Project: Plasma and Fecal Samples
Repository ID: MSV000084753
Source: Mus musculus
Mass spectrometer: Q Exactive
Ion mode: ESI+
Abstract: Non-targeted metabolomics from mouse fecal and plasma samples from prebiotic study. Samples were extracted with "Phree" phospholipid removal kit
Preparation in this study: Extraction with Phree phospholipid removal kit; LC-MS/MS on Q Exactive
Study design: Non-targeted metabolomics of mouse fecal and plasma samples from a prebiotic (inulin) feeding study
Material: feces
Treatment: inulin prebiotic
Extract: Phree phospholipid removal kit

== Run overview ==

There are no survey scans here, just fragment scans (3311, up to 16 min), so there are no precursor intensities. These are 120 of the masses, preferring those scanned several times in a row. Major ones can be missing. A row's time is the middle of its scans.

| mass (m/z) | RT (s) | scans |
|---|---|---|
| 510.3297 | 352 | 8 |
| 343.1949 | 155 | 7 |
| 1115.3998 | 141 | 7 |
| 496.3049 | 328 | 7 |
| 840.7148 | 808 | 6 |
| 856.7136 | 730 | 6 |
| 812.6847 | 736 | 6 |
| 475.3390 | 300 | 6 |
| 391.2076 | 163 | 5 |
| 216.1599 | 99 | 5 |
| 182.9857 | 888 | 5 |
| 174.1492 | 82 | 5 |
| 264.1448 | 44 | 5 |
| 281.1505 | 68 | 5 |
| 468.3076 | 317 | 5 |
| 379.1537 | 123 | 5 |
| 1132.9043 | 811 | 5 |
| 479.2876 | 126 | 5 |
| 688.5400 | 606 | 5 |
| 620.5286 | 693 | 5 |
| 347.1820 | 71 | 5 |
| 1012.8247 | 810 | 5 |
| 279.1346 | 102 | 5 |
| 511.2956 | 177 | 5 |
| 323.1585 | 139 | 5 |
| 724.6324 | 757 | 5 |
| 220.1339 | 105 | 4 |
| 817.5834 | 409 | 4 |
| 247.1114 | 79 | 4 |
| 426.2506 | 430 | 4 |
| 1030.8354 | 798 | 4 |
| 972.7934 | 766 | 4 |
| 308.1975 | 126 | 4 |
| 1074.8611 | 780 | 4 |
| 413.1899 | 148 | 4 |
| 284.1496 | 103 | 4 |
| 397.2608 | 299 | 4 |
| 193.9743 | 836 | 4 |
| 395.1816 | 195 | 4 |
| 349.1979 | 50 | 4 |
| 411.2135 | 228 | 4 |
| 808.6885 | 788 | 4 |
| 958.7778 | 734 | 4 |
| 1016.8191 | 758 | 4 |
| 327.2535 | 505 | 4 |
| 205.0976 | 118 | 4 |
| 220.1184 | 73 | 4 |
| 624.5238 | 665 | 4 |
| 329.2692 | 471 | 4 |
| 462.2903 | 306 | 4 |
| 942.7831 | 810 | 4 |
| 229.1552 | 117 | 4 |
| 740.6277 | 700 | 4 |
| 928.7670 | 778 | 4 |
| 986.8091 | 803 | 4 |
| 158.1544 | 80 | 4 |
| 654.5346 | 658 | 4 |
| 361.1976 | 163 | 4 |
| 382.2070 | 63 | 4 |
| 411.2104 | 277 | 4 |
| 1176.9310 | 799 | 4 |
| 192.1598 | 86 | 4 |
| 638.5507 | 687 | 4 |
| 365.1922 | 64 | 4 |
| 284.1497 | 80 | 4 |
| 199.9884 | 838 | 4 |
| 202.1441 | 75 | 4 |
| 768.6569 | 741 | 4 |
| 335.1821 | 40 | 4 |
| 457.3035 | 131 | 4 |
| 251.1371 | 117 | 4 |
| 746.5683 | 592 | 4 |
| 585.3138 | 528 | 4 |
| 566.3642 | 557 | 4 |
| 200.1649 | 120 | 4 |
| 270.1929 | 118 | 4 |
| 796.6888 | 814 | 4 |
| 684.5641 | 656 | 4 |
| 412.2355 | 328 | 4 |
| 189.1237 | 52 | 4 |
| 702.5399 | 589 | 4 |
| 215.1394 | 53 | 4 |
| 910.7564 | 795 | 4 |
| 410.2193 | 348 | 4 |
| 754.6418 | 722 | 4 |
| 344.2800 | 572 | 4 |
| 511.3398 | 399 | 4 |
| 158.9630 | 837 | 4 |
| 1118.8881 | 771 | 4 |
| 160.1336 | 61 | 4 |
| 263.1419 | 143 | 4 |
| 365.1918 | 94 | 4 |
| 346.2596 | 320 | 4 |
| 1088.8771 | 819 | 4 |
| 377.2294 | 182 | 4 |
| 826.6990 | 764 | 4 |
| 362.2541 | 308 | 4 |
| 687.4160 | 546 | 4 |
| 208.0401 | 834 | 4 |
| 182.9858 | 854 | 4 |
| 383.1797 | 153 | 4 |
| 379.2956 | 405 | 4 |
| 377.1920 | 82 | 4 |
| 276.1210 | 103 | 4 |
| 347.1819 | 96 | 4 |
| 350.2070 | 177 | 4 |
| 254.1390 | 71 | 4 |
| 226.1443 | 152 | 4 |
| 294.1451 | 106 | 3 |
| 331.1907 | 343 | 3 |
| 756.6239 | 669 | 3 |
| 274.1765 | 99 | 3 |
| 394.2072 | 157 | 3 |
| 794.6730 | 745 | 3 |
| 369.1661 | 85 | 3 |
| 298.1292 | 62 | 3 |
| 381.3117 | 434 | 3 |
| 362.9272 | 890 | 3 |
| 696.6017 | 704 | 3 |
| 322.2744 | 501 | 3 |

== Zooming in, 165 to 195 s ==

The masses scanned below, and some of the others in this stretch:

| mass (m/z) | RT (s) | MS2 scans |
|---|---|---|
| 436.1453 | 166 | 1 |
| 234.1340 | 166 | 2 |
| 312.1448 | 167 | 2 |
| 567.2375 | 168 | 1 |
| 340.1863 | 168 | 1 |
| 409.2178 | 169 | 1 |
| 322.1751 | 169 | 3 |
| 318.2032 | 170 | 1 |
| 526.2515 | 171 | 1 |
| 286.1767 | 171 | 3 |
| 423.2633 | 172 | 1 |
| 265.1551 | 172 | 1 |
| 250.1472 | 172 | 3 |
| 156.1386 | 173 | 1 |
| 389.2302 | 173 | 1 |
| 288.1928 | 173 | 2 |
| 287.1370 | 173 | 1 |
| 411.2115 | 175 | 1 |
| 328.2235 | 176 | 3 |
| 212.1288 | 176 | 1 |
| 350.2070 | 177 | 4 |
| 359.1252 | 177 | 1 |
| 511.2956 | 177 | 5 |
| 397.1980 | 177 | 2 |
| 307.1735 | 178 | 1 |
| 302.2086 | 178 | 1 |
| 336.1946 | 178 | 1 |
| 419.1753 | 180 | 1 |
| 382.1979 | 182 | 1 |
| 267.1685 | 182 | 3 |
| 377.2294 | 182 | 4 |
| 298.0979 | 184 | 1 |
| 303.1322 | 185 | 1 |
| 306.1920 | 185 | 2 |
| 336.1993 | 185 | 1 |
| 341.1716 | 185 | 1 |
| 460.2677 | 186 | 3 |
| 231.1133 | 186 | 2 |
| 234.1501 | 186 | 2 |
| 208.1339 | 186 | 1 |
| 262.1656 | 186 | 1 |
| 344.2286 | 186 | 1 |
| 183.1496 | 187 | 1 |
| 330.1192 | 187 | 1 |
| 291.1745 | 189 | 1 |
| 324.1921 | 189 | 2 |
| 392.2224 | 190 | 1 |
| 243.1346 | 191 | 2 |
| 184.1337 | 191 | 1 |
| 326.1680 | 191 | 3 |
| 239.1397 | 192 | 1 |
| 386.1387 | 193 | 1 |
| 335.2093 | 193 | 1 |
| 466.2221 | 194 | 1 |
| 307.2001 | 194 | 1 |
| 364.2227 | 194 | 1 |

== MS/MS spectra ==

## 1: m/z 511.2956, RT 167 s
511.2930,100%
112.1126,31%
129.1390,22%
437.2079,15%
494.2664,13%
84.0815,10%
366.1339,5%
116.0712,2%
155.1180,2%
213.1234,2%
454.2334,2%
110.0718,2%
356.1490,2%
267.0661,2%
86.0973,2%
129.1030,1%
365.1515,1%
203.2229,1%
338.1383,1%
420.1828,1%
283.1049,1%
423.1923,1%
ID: Low-mass fragments fit 129.1390 C7H17N2+, 116.0712 C5H10NO2+, 112.1126 C7H14N+, 84.0815 C5H10N+. Possible markers: 84.0815 (lysine or pipecolate immonium). Formula: undetermined. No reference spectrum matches.

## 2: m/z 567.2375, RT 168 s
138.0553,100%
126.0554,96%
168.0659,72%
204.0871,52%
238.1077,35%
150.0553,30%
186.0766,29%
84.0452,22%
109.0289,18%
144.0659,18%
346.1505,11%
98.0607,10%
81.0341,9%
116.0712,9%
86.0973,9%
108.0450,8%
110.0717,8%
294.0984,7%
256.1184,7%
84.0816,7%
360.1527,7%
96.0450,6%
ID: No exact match. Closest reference: (NAG)(DAM)-None, CC(=O)NC1C(OC2C(COC(C)=O)OC(O)C(NC(C)=O)C2OC(C)C(=O)O)OC(CO)C(O)C1O ([M+H]+ 539.2083), shifted by +28.0313 (+C2H4). Formula C23H38N2O14, [M+H]+. Treat the relationship as a lead only.
Peak assignments: 126.0554 = C6H8NO2+; 138.0553 = C7H8NO2+; 144.0659 = C6H10NO3+; 150.0553 = C8H8NO2+; 168.0659 = C8H10NO3+; 186.0766 = C8H12NO4+; 204.0871 = C8H14NO5+; 238.1077 = C12H16NO4+; 256.1184 = C12H18NO5+; 294.0984 = C14H16NO6+; 346.1505 = C15H24NO8+

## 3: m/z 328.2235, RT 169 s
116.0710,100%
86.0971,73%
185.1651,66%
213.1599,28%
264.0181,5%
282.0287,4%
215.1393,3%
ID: Likely formula C16H29N3O4 ([M+H]+, ion C16H30N3O4+). (p = 0.97). Likely class: Carboxylic acids and derivatives.
Peak assignments: 86.0971 = C5H12N+; 116.0710 = C5H10NO2+; 185.1651 = C10H21N2O+; 213.1599 = C11H21N2O2+
Candidates for C16H29N3O4 [M+H]+, with the chance of each: 0.10 Ile-Val-Pro, CCC(C)C(N)C(=O)NC(C(=O)N1CCCC1C(=O)O)C(C)C; 0.08 Val-Ile-Pro, CCC(C)C(NC(=O)C(N)C(C)C)C(=O)N1CCCC1C(=O)O; 0.06 Leu-Val-Pro, CC(C)CC(N)C(=O)NC(C(=O)N1CCCC1C(=O)O)C(C)C; 0.04 Val-Leu-Pro, CC(C)CC(NC(=O)C(N)C(C)C)C(=O)N1CCCC1C(=O)O; 0.72 something else

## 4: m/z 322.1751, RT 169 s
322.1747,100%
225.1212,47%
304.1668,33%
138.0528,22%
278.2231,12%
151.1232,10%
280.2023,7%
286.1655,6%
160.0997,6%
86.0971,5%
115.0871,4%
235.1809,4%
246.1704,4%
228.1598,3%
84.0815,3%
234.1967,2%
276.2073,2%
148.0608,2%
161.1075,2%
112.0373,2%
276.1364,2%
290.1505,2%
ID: Likely formula C14H25N3O4 ([M+Na]+, ion C14H25N3NaO4+). This scan alone may not settle the call. (p = 0.80).
Peak assignments: 84.0815 = C5H10N+; 86.0971 = C5H12N+; 112.0373 = C3H7NNaO2+; 115.0871 = C5H11N2O+; 138.0528 = C5H9NNaO2+; 148.0608 = C5H10NO4+; 151.1232 = C9H15N2+; 160.0997 = C10H12N2+•; 161.1075 = C10H13N2+; 225.1212 = C9H18N2NaO3+ (loss of C5H7NO); 228.1598 = C12H22NO3+ (loss of C2H3N2NaO); 235.1809 = C14H23N2O+ (loss of H2NNaO3); 246.1704 = C12H24NO4+ (loss of C2HN2Na); 322.1747 = C14H25N3NaO4+ precursor

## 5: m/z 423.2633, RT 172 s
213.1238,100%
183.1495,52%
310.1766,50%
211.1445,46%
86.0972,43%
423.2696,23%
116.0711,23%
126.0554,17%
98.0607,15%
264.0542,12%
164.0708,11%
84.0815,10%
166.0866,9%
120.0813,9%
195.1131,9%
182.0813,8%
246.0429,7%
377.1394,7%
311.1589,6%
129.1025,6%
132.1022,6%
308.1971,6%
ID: Likely formula C21H34N4O5 ([M+H]+, ion C21H35N4O5+). (p = 0.96). Likely class: Polypeptides.
Peak assignments: 84.0815 = C5H10N+; 86.0972 = C5H12N+; 98.0607 = C5H8NO+; 116.0711 = C5H10NO2+; 120.0813 = C8H10N+; 126.0554 = C6H8NO2+; 129.1025 = C6H13N2O+; 132.1022 = C6H14NO2+; 164.0708 = C9H10NO2+; 166.0866 = C9H12NO2+; 182.0813 = C9H12NO3+; 183.1495 = C10H19N2O+; 195.1131 = C10H15N2O2+; 211.1445 = C11H19N2O2+; 213.1238 = C10H17N2O3+; 308.1971 = C16H26N3O3+; 310.1766 = C15H24N3O4+
Candidates for C21H34N4O5 [M+H]+, with the chance of each: 0.12 CC(C)CC(N)C(=O)N1CCCC1C(=O)N1CCCC1C(=O)N1CCCC1C(=O)O (in silico); 0.09 CCC(C)C(N)C(=O)N1CCCC1C(=O)N1CCCC1C(=O)N1CCCC1C(=O)O (in silico); 0.79 something else

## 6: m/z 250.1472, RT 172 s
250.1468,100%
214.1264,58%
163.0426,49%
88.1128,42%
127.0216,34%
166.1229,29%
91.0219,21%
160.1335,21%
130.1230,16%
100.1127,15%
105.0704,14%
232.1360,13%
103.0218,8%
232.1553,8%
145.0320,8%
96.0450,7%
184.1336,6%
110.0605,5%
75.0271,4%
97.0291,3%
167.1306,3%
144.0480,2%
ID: Losses from the precursor: H2O to 232.1360, 2 H2O to 214.1264. Ranked ion formulas (unconfirmed): C11H24NO3S+, score 0.88. The first would be C11H23NO3S as [M+H]+. Under C11H24NO3S+: peaks explained: 214.1264 C11H20NOS+, 184.1336 C10H18NO2+, 166.1229 C10H16NO+, 163.0426 C6H11O3S+, 160.1335 C8H18NO2+, 130.1230 C7H16NO+, 127.0216 C6H7OS+, 110.0605 C6H8NO+, 105.0704 C8H9+, 103.0218 C4H7OS+, 100.1127 C6H14N+, 97.0291 C5H5O2+, 96.0450 C5H6NO+, 91.0219 C3H7OS+, 88.1128 C5H14N+, 75.0271 C3H7S+. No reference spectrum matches.

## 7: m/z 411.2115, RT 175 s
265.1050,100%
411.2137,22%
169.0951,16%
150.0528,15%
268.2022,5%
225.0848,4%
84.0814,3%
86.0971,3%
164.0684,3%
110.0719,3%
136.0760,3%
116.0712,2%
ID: Likely formula C18H32N2O7 ([M+Na]+, ion C18H32N2NaO7+). (p = 0.87). Likely class: Carboxylic acids and derivatives. This ion alone may not settle the call.
Peak assignments: 150.0528 = C6H9NNaO2+; 169.0951 = C6H14N2NaO2+; 411.2137 = C18H32N2NaO7+ precursor

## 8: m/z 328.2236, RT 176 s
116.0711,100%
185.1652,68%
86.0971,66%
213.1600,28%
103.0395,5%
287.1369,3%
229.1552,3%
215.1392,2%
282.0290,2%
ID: Likely formula C16H29N3O4 ([M+H]+, ion C16H30N3O4+). (p = 0.97). Likely class: Carboxylic acids and derivatives.
Peak assignments: 86.0971 = C5H12N+; 103.0395 = C4H7O3+; 116.0711 = C5H10NO2+; 185.1652 = C10H21N2O+; 213.1600 = C11H21N2O2+
Candidates for C16H29N3O4 [M+H]+, with the chance of each: 0.10 Ile-Val-Pro, CCC(C)C(N)C(=O)NC(C(=O)N1CCCC1C(=O)O)C(C)C; 0.08 Val-Ile-Pro, CCC(C)C(NC(=O)C(N)C(C)C)C(=O)N1CCCC1C(=O)O; 0.06 Leu-Val-Pro, CC(C)CC(N)C(=O)NC(C(=O)N1CCCC1C(=O)O)C(C)C; 0.04 Val-Leu-Pro, CC(C)CC(NC(=O)C(N)C(C)C)C(=O)N1CCCC1C(=O)O; 0.72 something else

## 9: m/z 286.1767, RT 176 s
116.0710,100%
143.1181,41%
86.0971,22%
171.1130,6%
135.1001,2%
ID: Likely formula C13H23N3O4 ([M+H]+, ion C13H24N3O4+). (p = 0.97).
Peak assignments: 86.0971 = C5H12N+; 116.0710 = C5H10NO2+; 143.1181 = C7H15N2O+; 171.1130 = C8H15N2O2+
Candidates for C13H23N3O4 [M+H]+, with the chance of each: 0.14 Gly-Leu-Pro, CC(C)CC(NC(=O)CN)C(=O)N1CCCC1C(=O)O; 0.09 Ala-Val-Pro, CC(N)C(=O)NC(C(=O)N1CCCC1C(=O)O)C(C)C; 0.06 Gly-Ile-Pro, CCC(C)C(NC(=O)CN)C(=O)N1CCCC1C(=O)O; 0.06 CC(C)CC(N)C(=O)NCC(=O)N1CCCC1C(=O)O; 0.03 Val-Ala-Pro, CC(NC(=O)C(N)C(C)C)C(=O)N1CCCC1C(=O)O; 0.62 something else

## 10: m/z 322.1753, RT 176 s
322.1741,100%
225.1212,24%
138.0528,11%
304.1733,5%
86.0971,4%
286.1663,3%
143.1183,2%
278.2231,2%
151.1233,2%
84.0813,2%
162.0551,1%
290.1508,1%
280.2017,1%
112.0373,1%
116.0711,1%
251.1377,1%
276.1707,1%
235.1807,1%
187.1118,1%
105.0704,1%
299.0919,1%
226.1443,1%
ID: Low-mass fragments fit 151.1233 C9H15N2+, 143.1183 C7H15N2O+, 86.0971 C5H12N+, 84.0813 C5H10N+. Possible markers: 86.0971 (leucine or isoleucine immonium). Formula: undetermined. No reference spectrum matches.

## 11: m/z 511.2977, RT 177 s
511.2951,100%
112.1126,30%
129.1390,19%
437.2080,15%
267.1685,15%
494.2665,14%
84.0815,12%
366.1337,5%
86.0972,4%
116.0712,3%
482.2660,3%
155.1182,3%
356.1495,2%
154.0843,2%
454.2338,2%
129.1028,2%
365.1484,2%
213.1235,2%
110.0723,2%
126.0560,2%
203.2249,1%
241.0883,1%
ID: Low-mass fragments fit 129.1390 C7H17N2+, 129.1028 C6H13N2O+, 126.0560 C6H8NO2+, 116.0712 C5H10NO2+, 112.1126 C7H14N+, 86.0972 C5H12N+, 84.0815 C5H10N+. Possible markers: 84.0815 (lysine or pipecolate immonium). Formula: undetermined. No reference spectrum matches.

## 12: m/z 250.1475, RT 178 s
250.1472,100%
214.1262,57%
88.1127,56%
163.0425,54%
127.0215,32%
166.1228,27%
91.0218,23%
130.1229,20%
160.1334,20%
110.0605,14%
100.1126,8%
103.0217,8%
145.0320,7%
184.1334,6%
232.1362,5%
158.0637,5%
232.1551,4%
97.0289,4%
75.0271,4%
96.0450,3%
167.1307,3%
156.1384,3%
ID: Losses from the precursor: 2 H2O to 214.1262. Ranked ion formulas (unconfirmed): C11H24NO3S+, score 0.90. The first would be C11H23NO3S as [M+H]+. Under C11H24NO3S+: fragments: 232.1362 C11H22NO2S+, 214.1262 C11H20NOS+, 184.1334 C10H18NO2+, 166.1228 C10H16NO+, 163.0425 C6H11O3S+, 160.1334 C8H18NO2+, 156.1384 C9H18NO+, 130.1229 C7H16NO+, 127.0215 C6H7OS+, 110.0605 C6H8NO+, 103.0217 C4H7OS+, 100.1126 C6H14N+, 97.0289 C5H5O2+, 96.0450 C5H6NO+, 91.0218 C3H7OS+, 88.1127 C5H14N+, 75.0271 C3H7S+. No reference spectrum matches.

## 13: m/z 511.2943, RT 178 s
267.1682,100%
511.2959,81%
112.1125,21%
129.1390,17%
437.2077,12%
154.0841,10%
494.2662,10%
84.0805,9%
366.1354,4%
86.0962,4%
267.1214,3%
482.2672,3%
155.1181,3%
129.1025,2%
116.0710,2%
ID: Low-mass fragments fit 129.1390 C7H17N2+, 112.1125 C7H14N+, 84.0805 C5H10N+. Ranked ion formulas (unconfirmed): C28H39N4O5+, score 0.17. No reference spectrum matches.

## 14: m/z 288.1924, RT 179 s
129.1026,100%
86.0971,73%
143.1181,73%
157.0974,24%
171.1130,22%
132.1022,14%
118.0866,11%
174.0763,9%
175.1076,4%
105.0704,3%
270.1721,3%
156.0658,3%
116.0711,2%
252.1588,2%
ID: Likely formula C13H25N3O4 ([M+H]+, ion C13H26N3O4+). (p = 0.98).
Peak assignments: 86.0971 = C5H12N+; 118.0866 = C5H12NO2+; 129.1026 = C6H13N2O+; 132.1022 = C6H14NO2+; 143.1181 = C7H15N2O+; 157.0974 = C7H13N2O2+; 171.1130 = C8H15N2O2+; 174.0763 = C7H12NO4+
Candidates for C13H25N3O4 [M+H]+, with the chance of each: 0.10 Gly-Val-Leu, CC(C)CC(NC(=O)C(NC(=O)CN)C(C)C)C(=O)O; 0.08 Gly-Leu-Val, CC(C)CC(NC(=O)CN)C(=O)NC(C(=O)O)C(C)C; 0.07 Leu-Gly-Val, CC(C)CC(N)C(=O)NCC(=O)NC(C(=O)O)C(C)C; 0.06 Gly-Ile-Val, CCC(C)C(NC(=O)CN)C(=O)NC(C(=O)O)C(C)C; 0.05 Gly-Val-Ile, CCC(C)C(NC(=O)C(NC(=O)CN)C(C)C)C(=O)O; 0.64 something else

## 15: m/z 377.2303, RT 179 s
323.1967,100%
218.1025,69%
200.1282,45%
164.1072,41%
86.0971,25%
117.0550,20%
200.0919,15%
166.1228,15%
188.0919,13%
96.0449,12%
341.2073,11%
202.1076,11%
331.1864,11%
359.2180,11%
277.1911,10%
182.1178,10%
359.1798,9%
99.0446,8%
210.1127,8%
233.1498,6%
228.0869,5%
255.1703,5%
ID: Tentative composition C17H33N2O7+. (p = 0.73).
Peak assignments: 86.0971 = C5H12N+; 96.0449 = C5H6NO+; 99.0446 = C5H7O2+; 117.0550 = C5H9O3+; 164.1072 = C10H14NO+; 166.1228 = C10H16NO+; 182.1178 = C10H16NO2+; 188.0919 = C8H14NO4+; 200.0919 = C9H14NO4+; 200.1282 = C10H18NO3+; 202.1076 = C9H16NO4+; 218.1025 = C9H16NO5+; 233.1498 = C10H21N2O4+; 255.1703 = C13H23N2O3+; 277.1911 = C16H25N2O2+; 323.1967 = C17H27N2O4+ (loss of 3 H2O); 331.1864 = C15H27N2O6+ (loss of C2H6O); 341.2073 = C17H29N2O5+ (loss of 2 H2O); 359.2180 = C17H31N2O6+ (loss of H2O)

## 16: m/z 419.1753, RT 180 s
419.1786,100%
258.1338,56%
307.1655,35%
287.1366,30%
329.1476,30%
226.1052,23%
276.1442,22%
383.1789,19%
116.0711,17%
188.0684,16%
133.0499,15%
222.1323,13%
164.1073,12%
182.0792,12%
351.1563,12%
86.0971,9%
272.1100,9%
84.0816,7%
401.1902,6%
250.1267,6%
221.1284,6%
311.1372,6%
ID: Low-mass fragments fit 116.0711 C5H10NO2+, 86.0971 C5H12N+, 84.0816 C5H10N+. Possible markers: 86.0971 (leucine or isoleucine immonium). Formula: undetermined. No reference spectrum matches.

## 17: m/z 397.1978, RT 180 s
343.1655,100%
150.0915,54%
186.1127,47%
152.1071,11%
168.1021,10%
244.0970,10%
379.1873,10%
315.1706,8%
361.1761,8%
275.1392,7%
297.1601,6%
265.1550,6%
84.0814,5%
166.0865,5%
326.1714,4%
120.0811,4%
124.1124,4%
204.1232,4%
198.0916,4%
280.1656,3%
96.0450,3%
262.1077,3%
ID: Likely formula C19H28N2O7 ([M+H]+, ion C19H29N2O7+). (p = 0.92). Likely class: Carboxylic acids and derivatives.
Peak assignments: 84.0814 = C5H10N+; 150.0915 = C9H12NO+; 152.1071 = C9H14NO+; 166.0865 = C9H12NO2+; 168.1021 = C9H14NO2+; 186.1127 = C9H16NO3+; 265.1550 = C14H21N2O3+; 275.1392 = C15H19N2O3+; 297.1601 = C18H21N2O2+; 315.1706 = C18H23N2O3+; 343.1655 = C19H23N2O4+ (loss of 3 H2O); 361.1761 = C19H25N2O5+ (loss of 2 H2O); 379.1873 = C19H27N2O6+ (loss of H2O)

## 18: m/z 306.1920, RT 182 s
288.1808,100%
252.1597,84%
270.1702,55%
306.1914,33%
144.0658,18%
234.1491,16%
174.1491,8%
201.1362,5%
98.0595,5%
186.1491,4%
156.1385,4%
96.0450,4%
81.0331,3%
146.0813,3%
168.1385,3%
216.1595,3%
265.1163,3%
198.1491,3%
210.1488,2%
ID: Likely formula C14H27NO6 ([M+H]+, ion C14H28NO6+). (p = 0.90).
Peak assignments: 98.0595 = C5H8NO+; 144.0658 = C6H10NO3+; 156.1385 = C9H18NO+; 174.1491 = C9H20NO2+; 186.1491 = C10H20NO2+; 234.1491 = C14H20NO2+; 252.1597 = C14H22NO3+ (loss of 3 H2O); 270.1702 = C14H24NO4+ (loss of 2 H2O); 288.1808 = C14H26NO5+ (loss of H2O); 306.1914 = C14H28NO6+ precursor

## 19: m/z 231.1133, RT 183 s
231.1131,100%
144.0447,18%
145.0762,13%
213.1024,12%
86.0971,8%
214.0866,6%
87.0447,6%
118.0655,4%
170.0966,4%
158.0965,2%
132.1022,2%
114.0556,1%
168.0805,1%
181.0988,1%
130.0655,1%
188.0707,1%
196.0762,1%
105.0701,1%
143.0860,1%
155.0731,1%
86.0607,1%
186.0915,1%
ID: Likely formula C13H14N2O2 ([M+H]+, ion C13H15N2O2+). (p = 0.78).
Peak assignments: 87.0447 = C4H7O2+; 114.0556 = C5H8NO2+; 118.0655 = C8H8N+; 130.0655 = C9H8N+; 144.0447 = C9H6NO+ (loss of C4H9NO); 145.0762 = C9H9N2+ (loss of C4H6O2); 158.0965 = C11H12N+ (loss of C2H3NO2); 168.0805 = C12H10N+ (loss of CH5NO2); 170.0966 = C12H12N+ (loss of CH3NO2); 188.0707 = C11H10NO2+ (loss of C2H5N); 213.1024 = C13H13N2O+ (loss of H2O); 214.0866 = C13H12NO2+ (loss of NH3); 231.1131 = C13H15N2O2+ precursor

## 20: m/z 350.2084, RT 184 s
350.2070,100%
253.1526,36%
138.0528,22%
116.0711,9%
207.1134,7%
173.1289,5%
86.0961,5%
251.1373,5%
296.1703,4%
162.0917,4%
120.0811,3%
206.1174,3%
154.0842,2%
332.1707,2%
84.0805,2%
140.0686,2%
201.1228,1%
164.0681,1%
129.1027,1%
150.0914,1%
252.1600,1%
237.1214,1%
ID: Low-mass fragments fit 120.0811 C8H10N+, 116.0711 C5H10NO2+, 86.0961 C5H12N+, 84.0805 C5H10N+. Formula: undetermined. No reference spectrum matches.

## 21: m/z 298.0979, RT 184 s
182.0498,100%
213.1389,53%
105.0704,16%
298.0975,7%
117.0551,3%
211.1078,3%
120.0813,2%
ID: Tentative composition C11H16N5O3S+. (p = 0.55).
Peak assignments: 105.0704 = C8H9+; 182.0498 = C6H8N5S+; 298.0975 = C11H16N5O3S+ precursor
Candidates for C11H15N5O3S [M+H]+, with the chance of each: 0.29 CSc1nc(N)nc2c1ncn2C1CC(O)C(CO)O1; 0.06 CSc1nc(N)nc2c1ncn2C1OC(CO)CC1O; 0.65 something else

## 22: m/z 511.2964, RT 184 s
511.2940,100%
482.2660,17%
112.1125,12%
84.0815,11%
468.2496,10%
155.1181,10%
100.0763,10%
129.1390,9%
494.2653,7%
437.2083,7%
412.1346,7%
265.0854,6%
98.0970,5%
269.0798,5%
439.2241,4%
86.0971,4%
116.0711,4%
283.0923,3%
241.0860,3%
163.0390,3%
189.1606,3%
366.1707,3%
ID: Low-mass fragments fit 129.1390 C7H17N2+, 116.0711 C5H10NO2+, 112.1125 C7H14N+, 100.0763 C5H10NO+, 98.0970 C6H12N+, 86.0971 C5H12N+, 84.0815 C5H10N+. Possible markers: 86.0971 (leucine or isoleucine immonium), 84.0815 (lysine or pipecolate immonium). Formula: undetermined. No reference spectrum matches.

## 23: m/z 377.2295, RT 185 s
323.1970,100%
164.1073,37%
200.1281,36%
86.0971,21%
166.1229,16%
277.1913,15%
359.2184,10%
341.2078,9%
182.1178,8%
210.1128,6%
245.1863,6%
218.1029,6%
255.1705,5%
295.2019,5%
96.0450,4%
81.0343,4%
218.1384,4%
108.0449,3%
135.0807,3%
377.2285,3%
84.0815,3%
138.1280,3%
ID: Likely formula C17H32N2O7 ([M+H]+, ion C17H33N2O7+). (p = 0.87).
Peak assignments: 81.0343 = C5H5O+; 86.0971 = C5H12N+; 96.0450 = C5H6NO+; 164.1073 = C10H14NO+; 166.1229 = C10H16NO+; 182.1178 = C10H16NO2+; 200.1281 = C10H18NO3+; 218.1029 = C9H16NO5+; 245.1863 = C12H25N2O3+; 255.1705 = C13H23N2O3+; 277.1913 = C16H25N2O2+; 295.2019 = C16H27N2O3+; 323.1970 = C17H27N2O4+ (loss of 3 H2O); 341.2078 = C17H29N2O5+ (loss of 2 H2O); 359.2184 = C17H31N2O6+ (loss of H2O); 377.2285 = C17H33N2O7+ precursor

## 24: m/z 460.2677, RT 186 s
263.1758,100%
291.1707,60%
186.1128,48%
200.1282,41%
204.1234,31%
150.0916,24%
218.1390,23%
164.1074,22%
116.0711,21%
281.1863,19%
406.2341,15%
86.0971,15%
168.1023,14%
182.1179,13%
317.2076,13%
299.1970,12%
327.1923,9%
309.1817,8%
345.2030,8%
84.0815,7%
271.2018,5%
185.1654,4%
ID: Low-mass fragments fit 116.0711 C5H10NO2+, 86.0971 C5H12N+, 84.0815 C5H10N+. Formula: undetermined. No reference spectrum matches.

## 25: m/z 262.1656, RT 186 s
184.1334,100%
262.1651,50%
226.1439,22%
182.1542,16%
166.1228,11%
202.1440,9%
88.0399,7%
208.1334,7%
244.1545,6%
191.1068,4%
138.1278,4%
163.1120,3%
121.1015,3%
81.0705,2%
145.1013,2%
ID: Ion formula C12H24NO5+; adduct and structure open. (p = 1.00).
Peak assignments: 88.0399 = C3H6NO2+; 166.1228 = C10H16NO+; 182.1542 = C11H20NO+ (loss of CH4O4); 184.1334 = C10H18NO2+ (loss of C2H6O3); 202.1440 = C10H20NO3+ (loss of C2H4O2); 208.1334 = C12H18NO2+ (loss of 3 H2O); 226.1439 = C12H20NO3+ (loss of 2 H2O); 244.1545 = C12H22NO4+ (loss of H2O); 262.1651 = C12H24NO5+ precursor

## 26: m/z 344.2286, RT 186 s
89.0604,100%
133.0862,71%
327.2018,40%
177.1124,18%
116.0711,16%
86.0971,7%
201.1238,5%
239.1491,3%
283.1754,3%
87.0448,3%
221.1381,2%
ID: [M+NH4]+ of C14H30O8: heptaethylene glycol, OCCOCCOCCOCCOCCOCCOCCO. (p = 0.95).
Peak assignments: 89.0604 = C4H9O2+; 133.0862 = C6H13O3+; 177.1124 = C8H17O4+; 327.2018 = C14H31O8+ (loss of NH3)
Candidates for C14H30O8 [M+NH4]+, with the chance of each: 0.95 heptaethylene glycol, OCCOCCOCCOCCOCCOCCOCCO; 0.05 something else

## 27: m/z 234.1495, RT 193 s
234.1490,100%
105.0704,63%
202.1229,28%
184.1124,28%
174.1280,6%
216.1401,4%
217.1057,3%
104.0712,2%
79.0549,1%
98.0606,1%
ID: Ion formula C14H20NO2+; adduct and structure open. (p = 0.97).
Peak assignments: 105.0704 = C8H9+; 174.1280 = C12H16N+ (loss of C2H4O2); 184.1124 = C13H14N+; 202.1229 = C13H16NO+ (loss of CH4O); 216.1401 = C14H18NO+ (loss of H2O); 234.1490 = C14H20NO2+ precursor

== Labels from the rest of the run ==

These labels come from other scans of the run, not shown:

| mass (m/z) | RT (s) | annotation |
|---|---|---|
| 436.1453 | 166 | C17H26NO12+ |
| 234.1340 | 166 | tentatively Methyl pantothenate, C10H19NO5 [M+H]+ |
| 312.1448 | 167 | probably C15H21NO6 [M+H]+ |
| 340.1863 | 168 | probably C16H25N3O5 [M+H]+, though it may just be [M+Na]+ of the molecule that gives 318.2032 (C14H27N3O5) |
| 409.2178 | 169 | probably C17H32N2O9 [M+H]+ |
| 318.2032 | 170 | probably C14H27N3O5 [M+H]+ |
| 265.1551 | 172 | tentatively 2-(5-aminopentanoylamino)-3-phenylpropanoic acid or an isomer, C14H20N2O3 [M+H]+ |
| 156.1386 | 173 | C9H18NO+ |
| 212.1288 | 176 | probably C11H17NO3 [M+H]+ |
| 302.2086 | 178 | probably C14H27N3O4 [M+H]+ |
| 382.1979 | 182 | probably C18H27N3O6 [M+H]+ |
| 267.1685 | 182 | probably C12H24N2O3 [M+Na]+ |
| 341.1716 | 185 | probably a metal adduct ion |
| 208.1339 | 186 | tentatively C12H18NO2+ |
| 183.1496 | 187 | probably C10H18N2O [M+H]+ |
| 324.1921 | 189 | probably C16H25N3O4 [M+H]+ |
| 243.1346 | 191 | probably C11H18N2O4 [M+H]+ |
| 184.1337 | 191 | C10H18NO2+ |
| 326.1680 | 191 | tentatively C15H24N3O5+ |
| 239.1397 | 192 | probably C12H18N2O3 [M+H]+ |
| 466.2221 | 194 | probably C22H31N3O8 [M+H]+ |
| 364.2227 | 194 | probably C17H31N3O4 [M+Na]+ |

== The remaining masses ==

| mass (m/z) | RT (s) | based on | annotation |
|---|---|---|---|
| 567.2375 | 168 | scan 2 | probably C23H38N2O14 [M+H]+ |
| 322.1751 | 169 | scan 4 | probably C14H25N3O4 [M+Na]+ |
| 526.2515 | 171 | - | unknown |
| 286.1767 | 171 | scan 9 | probably C13H23N3O4 [M+H]+ |
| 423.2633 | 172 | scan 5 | probably C21H34N4O5 [M+H]+ |
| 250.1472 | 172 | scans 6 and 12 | unknown |
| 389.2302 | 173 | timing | probably [M+H]+ of the molecule that gives 411.2115 (C18H32N2O7) |
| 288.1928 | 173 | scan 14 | probably C13H25N3O4 [M+H]+ |
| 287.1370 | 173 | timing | probably [M+Na]+ of the molecule that gives 265.1551 (C14H20N2O3) |
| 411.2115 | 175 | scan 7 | probably C18H32N2O7 [M+Na]+ |
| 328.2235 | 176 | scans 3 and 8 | probably C16H29N3O4 [M+H]+ |
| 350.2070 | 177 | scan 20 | unknown |
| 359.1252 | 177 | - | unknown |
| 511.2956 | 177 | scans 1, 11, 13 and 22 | unknown |
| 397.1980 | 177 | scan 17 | probably C19H28N2O7 [M+H]+ |
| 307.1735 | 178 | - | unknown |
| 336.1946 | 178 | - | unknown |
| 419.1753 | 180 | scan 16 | unknown |
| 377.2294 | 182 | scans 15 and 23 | probably C17H32N2O7 [M+H]+ |
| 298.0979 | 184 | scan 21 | tentatively C11H16N5O3S+ |
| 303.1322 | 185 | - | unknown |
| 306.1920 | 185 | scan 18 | probably C14H27NO6 [M+H]+ |
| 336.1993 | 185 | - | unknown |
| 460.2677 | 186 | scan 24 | unknown |
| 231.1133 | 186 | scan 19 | probably C13H14N2O2 [M+H]+ |
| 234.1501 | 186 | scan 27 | C14H20NO2+ |
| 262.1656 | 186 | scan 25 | C12H24NO5+ |
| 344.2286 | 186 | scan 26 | heptaethylene glycol, C14H30O8 [M+NH4]+, usually a lab contaminant |
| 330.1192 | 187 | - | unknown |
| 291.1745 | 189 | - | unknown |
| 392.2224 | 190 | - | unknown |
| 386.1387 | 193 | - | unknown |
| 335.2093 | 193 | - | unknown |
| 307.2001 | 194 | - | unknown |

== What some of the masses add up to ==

- At 172 s, 2 masses probably come from one molecule, tentatively 2-(5-aminopentanoylamino)-3-phenylpropanoic acid or an isomer (C14H20N2O3): 265.1551 [M+H]+ and 287.1370 [M+Na]+.
- At 175 s, 2 masses probably come from one molecule, C18H32N2O7: 411.2115 [M+Na]+ and 389.2302 [M+H]+.